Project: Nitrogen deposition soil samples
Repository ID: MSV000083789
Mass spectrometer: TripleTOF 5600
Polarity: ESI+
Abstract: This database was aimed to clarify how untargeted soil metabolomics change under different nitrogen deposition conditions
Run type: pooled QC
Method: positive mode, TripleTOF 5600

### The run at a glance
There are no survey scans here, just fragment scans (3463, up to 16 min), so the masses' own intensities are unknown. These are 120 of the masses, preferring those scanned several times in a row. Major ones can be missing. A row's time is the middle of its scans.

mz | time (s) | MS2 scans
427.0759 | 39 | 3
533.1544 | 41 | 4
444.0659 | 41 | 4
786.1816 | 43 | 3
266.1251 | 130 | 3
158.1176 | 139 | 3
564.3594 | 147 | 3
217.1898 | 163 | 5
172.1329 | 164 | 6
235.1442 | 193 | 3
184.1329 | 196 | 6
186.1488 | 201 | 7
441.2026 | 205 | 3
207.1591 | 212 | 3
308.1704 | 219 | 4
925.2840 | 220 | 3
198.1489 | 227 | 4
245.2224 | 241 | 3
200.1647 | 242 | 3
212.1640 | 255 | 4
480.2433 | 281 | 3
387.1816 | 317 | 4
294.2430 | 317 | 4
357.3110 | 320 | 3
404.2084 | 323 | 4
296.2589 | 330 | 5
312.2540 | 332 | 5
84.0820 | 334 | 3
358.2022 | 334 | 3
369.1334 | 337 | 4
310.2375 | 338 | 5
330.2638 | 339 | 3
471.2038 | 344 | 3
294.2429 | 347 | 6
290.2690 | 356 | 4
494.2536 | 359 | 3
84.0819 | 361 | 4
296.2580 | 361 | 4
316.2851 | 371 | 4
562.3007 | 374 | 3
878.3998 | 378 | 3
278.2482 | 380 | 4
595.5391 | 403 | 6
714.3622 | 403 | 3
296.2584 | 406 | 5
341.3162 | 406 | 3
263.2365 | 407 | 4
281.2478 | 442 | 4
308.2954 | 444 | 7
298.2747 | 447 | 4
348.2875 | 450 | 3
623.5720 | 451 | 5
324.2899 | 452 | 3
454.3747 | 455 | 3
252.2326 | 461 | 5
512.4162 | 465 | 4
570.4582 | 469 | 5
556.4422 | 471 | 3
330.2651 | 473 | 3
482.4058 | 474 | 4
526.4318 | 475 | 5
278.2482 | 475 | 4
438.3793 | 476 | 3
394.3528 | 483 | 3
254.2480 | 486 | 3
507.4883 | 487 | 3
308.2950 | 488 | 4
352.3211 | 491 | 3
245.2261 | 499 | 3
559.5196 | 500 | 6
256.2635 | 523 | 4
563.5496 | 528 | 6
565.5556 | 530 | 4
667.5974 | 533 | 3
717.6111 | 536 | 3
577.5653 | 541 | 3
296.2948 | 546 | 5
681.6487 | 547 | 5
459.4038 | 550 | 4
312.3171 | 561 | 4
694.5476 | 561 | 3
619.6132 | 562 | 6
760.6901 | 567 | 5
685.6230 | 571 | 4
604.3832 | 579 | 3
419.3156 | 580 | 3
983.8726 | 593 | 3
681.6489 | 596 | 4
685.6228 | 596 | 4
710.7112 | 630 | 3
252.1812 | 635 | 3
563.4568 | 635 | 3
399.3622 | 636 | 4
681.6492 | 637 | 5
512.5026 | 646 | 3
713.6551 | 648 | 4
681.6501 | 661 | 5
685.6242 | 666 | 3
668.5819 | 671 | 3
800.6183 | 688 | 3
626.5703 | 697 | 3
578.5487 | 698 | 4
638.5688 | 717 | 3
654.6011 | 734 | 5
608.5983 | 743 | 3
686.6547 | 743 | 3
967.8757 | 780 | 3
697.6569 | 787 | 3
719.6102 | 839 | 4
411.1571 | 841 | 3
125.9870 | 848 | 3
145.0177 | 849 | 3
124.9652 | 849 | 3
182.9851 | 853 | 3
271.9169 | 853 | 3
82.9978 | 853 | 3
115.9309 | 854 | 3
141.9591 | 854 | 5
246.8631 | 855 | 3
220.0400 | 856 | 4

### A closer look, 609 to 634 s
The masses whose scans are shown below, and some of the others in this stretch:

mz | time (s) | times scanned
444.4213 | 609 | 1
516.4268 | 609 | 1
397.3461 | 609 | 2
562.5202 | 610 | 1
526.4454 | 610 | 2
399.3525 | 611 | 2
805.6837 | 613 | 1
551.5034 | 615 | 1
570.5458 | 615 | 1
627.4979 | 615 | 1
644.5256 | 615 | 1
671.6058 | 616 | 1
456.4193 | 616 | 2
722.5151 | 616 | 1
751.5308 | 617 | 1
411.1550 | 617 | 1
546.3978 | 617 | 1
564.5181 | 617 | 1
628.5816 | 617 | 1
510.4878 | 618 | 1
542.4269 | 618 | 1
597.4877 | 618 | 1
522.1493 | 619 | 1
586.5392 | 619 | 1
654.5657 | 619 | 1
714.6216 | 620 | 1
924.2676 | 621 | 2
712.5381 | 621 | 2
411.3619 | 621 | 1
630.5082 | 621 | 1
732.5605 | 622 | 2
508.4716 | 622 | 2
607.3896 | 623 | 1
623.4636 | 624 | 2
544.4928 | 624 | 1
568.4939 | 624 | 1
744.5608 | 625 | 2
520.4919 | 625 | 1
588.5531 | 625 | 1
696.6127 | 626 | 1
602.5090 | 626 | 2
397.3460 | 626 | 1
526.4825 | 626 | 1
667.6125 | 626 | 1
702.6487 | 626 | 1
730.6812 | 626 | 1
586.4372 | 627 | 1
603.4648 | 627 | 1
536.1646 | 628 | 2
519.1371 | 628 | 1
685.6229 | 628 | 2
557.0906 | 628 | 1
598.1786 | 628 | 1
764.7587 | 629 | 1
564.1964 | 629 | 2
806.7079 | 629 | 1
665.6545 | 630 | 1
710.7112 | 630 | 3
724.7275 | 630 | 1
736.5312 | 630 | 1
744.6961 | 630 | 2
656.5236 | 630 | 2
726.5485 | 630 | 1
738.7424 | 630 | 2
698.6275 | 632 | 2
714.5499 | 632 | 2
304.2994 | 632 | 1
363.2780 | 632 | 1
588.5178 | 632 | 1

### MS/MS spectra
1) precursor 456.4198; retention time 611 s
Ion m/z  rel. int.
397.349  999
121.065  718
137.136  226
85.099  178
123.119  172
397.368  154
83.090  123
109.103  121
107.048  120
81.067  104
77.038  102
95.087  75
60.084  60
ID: The ion is C31H54NO+. Estimated probability 0.97.
Peaks: 397.349 C28H45O+ (C3H9N lost) | 121.065 C8H9O+ | 107.048 C7H7O+ | 95.087 C7H11+ | 77.038 C6H5+

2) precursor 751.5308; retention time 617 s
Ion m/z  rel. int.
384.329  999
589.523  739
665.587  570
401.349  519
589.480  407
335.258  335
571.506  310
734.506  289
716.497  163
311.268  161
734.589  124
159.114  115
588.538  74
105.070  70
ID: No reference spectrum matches. Formula: undetermined. Losses from the precursor: NH3 to 734.506, H2O + NH3 to 716.497, C6H10O5 to 589.480. Fragments with one fitting formula: 105.070 C8H9+.

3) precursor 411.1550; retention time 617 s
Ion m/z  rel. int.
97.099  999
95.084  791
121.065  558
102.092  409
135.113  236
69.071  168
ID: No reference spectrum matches. Formula: undetermined. Fragments with one fitting formula: 102.092 C5H12NO+, 69.071 C5H9+.

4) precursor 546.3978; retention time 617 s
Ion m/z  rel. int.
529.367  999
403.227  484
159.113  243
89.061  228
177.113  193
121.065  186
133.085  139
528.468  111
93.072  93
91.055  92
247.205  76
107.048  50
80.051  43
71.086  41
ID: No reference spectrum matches. Formula: undetermined. Fragments with one fitting formula: 91.055 C7H7+, 89.061 C4H9O2+. Often a marker: 89.061 (polyethylene glycol unit); isomers are possible.

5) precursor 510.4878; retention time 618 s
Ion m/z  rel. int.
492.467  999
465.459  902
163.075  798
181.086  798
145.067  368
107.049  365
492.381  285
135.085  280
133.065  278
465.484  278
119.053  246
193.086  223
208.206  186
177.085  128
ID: Ion formula probably C32H64NO3+.

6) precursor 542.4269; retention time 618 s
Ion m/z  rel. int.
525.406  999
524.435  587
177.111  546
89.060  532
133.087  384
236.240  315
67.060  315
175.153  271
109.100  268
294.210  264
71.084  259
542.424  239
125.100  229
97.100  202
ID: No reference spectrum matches. Formula: undetermined. Fragments with one fitting formula: 97.100 C7H13+, 89.060 C4H9O2+. Often a marker: 89.060 (polyethylene glycol unit); isomers are possible.

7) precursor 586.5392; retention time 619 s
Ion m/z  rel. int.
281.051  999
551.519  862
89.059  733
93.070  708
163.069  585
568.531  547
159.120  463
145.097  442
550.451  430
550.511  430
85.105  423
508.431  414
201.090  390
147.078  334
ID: Ion formula probably C35H72NO5+.

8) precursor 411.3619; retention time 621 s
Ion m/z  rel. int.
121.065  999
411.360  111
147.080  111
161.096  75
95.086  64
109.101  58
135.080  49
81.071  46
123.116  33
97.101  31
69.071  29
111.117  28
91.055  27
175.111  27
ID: The ion is C29H47O+. Estimated probability 1.00.
Peaks: 411.360 C29H47O+ (precursor) | 161.096 C11H13O+ | 147.080 C10H11O+ | 135.080 C9H11O+ | 121.065 C8H9O+ | 109.101 C8H13+ | 95.086 C7H11+ | 81.071 C6H9+
Candidates for C29H46O [M+H]+, with the chance of each: stigmast-1,4-dien-3-one, CCC(CCC(C)C1CCC2C3CCC4=CC(=O)C=CC4(C)C3CCC12C)C(C)C: 23% | 5DFB5B8A-B23B-476A-A16D-E3081D5A7195, CCC(CCC(C)C1CCC2C3CCC4=CC=CC(=O)C4(C)C3CCC12C)C(C)C: 4% | other: 73%

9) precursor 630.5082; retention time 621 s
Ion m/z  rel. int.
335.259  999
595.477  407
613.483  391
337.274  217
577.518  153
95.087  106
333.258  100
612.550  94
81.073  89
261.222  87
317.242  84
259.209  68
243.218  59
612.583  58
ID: diacylglycerol; DG 18:3_18:3; C39H64O5; [M+NH4]+. Chain lengths come from the fragments; sn-positions and double-bond positions are open.
Peaks: 613.483 C39H65O5+ (NH3 lost) | 595.477 C39H63O4+ (H2O + NH3 lost) | 337.274 C21H37O3+ | 335.259 C21H35O3+ | 333.258 C25H33+ | 261.222 C18H29O+ | 95.087 C7H11+

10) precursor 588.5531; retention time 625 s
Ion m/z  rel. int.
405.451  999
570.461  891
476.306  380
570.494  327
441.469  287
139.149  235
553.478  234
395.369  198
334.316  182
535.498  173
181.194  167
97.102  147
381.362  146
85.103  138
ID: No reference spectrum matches. Formula: undetermined. Fragments with one fitting formula: 139.149 C10H19+, 97.102 C7H13+.

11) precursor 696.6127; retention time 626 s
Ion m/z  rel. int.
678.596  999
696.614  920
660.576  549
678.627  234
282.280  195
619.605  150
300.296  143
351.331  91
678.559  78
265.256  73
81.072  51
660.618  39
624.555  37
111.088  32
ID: Reads as inorganic or metal-containing ion. Estimated probability 0.80.

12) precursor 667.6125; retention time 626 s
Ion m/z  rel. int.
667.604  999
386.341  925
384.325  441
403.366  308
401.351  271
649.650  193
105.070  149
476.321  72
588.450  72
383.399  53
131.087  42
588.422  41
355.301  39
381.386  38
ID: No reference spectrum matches. Ranked ion formulas (unconfirmed): C44H79N2O2+, score 0.71. If C44H79N2O2+: fragments: 403.366 C26H47N2O+, 401.351 C26H45N2O+, 386.341 C26H44NO+, 384.325 C26H42NO+, 383.399 C24H51N2O+, 381.386 C24H49N2O+, 355.301 C25H39O+, 131.087 C10H11+, 105.070 C8H9+.

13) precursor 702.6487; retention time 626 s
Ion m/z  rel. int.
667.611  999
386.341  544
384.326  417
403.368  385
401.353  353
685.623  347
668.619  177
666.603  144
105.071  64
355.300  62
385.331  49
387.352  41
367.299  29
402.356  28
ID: Ion formula probably C44H84N3O3+. Another ion of the same compound would help confirm this. Estimated probability 0.83.
Peaks: 685.623 C44H81N2O3+ (NH3 lost) | 667.611 C44H79N2O2+ (H2O + NH3 lost) | 403.368 C26H47N2O+ | 401.353 C26H45N2O+ | 384.326 C26H42NO+ | 355.300 C25H39O+ | 105.071 C8H9+

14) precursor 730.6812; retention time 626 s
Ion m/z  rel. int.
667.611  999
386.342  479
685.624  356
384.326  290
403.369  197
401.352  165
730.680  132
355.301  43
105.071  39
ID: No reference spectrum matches. Ranked ion formulas (unconfirmed): C44H93NO4P+, score 0.09; C46H88N3O3+, score 0.09. Losses from the precursor: C2H7N to 685.624.

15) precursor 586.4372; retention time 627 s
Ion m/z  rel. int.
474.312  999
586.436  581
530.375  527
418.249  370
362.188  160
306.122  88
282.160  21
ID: Ion C36H61NO3P+, likely [M+H]+ of C36H60NO3P; structure open. Estimated probability 0.82. Likely class: Benzene and substituted derivatives.
Peaks: 586.436 C36H61NO3P+ (precursor) | 530.375 C32H53NO3P+ (C4H8 lost) | 474.312 C28H45NO3P+ | 418.249 C24H37NO3P+ | 362.188 C20H29NO3P+
Candidates for C36H60NO3P [M+H]+, with the chance of each: CCCCN(CCCC)P(=O)(Oc1ccc(C(C)(C)C)cc1C(C)(C)C)Oc1ccc(C(C)(C)C)cc1C(C)(C)C (in silico): 11% | CC(C)(C)c1cc(C(C)(C)C)c(OP(N)(=O)Oc2c(C(C)(C)C)cc(C(C)(C)C)cc2C(C)(C)C)c(C(C)(C)C)c1 (in silico): 3% | other: 86%

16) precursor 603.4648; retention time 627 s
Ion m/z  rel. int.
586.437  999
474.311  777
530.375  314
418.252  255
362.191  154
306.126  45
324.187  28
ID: Appears at about the same time as scan 15, and together they fit one molecule, C36H60NO3P, as [M+H]+ there and [M+NH4]+ here. The ion is then C36H64N2O3P+.
Peaks: 586.437 C36H61NO3P+ (NH3 lost) | 530.375 C32H53NO3P+ (C4H11N lost) | 474.311 C28H45NO3P+ | 418.252 C24H37NO3P+ | 362.191 C20H29NO3P+

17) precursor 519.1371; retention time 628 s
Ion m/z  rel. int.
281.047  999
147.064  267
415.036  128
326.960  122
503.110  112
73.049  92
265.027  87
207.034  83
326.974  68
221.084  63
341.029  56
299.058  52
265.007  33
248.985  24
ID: Reads as siloxane background ion. Estimated probability 0.95.

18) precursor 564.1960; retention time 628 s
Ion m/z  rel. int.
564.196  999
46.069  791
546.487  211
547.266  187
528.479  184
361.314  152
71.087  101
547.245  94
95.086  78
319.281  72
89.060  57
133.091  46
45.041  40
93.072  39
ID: Reads as siloxane background ion. This scan alone may not settle the call. Estimated probability 0.93.

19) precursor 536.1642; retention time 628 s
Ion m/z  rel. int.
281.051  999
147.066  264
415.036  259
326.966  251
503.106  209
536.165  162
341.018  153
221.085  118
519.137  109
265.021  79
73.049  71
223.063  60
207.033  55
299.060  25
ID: Reads as siloxane background ion. Estimated probability 0.95.

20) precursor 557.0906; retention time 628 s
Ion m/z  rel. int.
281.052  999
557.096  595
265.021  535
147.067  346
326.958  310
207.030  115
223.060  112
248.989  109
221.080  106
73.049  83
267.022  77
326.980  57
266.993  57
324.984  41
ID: Reads as siloxane background ion. Estimated probability 0.95.

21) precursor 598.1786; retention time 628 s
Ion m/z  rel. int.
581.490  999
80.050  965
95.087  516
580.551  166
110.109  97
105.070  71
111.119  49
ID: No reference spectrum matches. Formula: undetermined. Fragments with one fitting formula: 105.070 C8H9+, 80.050 C5H6N+.

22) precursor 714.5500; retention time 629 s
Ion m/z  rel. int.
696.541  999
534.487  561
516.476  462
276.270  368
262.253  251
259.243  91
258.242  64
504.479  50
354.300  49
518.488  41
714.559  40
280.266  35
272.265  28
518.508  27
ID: Ion C40H76NO9+, likely [M+H]+ of C40H75NO9; structure open. Estimated probability 0.97.
Peaks: 714.559 C40H76NO9+ (precursor) | 696.541 C40H74NO8+ (H2O lost) | 534.487 C34H64NO3+ | 516.476 C34H62NO2+ | 504.479 C33H62NO2+ | 354.300 C21H40NO3+ | 276.270 C19H34N+ | 262.253 C18H32N+ | 259.243 C19H31+ | 258.242 C15H32NO2+

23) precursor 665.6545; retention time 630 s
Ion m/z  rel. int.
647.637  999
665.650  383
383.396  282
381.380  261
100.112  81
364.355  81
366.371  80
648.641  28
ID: The ion is C42H85N2O3+. This scan alone may not settle the call.

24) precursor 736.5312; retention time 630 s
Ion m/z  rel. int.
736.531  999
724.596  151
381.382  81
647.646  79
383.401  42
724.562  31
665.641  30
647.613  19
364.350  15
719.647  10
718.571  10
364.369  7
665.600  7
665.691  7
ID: Elutes with scan 22, and the two masses fit one molecule, C40H75NO9, as [M+H]+ there and [M+Na]+ here. The ion is then C40H75NNaO9+.

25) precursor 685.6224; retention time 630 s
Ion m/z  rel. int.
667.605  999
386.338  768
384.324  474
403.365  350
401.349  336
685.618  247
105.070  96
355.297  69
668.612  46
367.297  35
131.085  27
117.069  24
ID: Ion formula probably C44H81N2O3+. Another ion of the same compound would help confirm this.

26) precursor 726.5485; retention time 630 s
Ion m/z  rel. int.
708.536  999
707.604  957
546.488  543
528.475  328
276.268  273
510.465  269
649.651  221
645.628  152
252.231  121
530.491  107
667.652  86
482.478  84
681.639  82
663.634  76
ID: Ion C41H76NO9+, likely [M+H]+ of C41H75NO9; structure open. Estimated probability 0.95.
Peaks: 708.536 C41H74NO8+ (H2O lost) | 546.488 C35H64NO3+ | 276.268 C19H34N+ | 252.231 C16H30NO+

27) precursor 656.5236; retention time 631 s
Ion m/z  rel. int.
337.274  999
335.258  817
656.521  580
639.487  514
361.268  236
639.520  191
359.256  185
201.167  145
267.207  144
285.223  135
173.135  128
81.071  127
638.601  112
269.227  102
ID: Ion C41H70NO5+, likely [M+NH4]+ of C41H66O5; structure open. Estimated probability 0.92. Likely class: Glycerolipids. This scan alone may not settle the call.
Peaks: 656.521 C41H70NO5+ (precursor) | 359.256 C23H35O3+ | 337.274 C21H37O3+ | 335.258 C21H35O3+ | 285.223 C20H29O+ | 269.227 C20H29+ | 81.071 C6H9+

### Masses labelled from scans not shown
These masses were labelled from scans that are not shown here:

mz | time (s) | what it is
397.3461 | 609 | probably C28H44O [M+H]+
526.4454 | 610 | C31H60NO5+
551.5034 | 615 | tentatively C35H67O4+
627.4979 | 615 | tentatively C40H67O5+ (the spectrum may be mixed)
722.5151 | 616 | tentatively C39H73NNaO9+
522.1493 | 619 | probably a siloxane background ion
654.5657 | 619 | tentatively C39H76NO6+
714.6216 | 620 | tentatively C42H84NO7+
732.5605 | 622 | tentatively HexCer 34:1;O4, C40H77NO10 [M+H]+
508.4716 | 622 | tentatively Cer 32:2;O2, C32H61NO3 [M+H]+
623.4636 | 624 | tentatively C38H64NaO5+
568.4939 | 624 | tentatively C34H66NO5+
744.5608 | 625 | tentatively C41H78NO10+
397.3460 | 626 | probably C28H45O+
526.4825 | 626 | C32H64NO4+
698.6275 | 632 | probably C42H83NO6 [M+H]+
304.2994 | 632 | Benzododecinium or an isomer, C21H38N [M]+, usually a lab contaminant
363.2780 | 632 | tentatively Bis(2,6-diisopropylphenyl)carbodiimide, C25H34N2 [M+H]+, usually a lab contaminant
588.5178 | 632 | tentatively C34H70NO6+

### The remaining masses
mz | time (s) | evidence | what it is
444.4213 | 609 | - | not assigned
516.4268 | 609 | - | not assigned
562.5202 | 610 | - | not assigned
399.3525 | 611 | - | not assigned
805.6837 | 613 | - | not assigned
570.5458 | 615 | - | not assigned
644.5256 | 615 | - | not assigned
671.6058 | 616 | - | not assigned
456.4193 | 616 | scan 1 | C31H54NO+
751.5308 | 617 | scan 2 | not assigned
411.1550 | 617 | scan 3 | not assigned
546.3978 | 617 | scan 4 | not assigned
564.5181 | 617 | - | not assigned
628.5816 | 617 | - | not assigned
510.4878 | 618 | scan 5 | tentatively C32H64NO3+
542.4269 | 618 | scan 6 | not assigned
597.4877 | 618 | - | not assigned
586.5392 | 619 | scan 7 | tentatively C35H72NO5+
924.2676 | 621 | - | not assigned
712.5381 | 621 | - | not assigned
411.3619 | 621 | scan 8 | C29H47O+
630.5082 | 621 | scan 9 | DG 18:3_18:3, C39H64O5 [M+NH4]+
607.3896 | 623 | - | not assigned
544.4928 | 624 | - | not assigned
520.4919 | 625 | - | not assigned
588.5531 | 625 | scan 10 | not assigned
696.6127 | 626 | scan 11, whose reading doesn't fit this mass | not assigned
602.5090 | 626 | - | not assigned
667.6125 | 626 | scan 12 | not assigned
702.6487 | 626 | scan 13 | tentatively C44H84N3O3+
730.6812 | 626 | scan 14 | not assigned
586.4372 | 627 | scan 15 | probably C36H60NO3P [M+H]+
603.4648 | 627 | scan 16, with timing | probably [M+NH4]+ of the molecule that gives 586.4372 (C36H60NO3P)
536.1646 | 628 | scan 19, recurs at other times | probably a siloxane background ion (perhaps background, or a peak's tail)
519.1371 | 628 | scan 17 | probably a siloxane background ion
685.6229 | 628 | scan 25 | tentatively C44H81N2O3+
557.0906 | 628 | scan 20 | probably a siloxane background ion
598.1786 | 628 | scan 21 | not assigned
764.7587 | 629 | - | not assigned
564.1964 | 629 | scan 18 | probably a siloxane background ion
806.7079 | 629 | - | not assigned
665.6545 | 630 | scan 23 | probably C42H85N2O3+
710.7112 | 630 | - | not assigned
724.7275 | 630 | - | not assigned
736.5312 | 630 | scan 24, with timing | probably [M+Na]+ of the molecule that gives 714.5499 (C40H75NO9)
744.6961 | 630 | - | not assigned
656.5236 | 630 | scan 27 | probably C41H66O5 [M+NH4]+
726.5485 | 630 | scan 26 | probably C41H75NO9 [M+H]+
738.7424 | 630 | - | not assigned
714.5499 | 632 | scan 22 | probably C40H75NO9 [M+H]+

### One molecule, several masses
- At 627 s, 2 masses probably come from one molecule, C36H60NO3P: 586.4372 [M+H]+ and 603.4648 [M+NH4]+.
- At 632 s, 2 masses probably come from one molecule, C40H75NO9: 714.5499 [M+H]+ and 736.5312 [M+Na]+.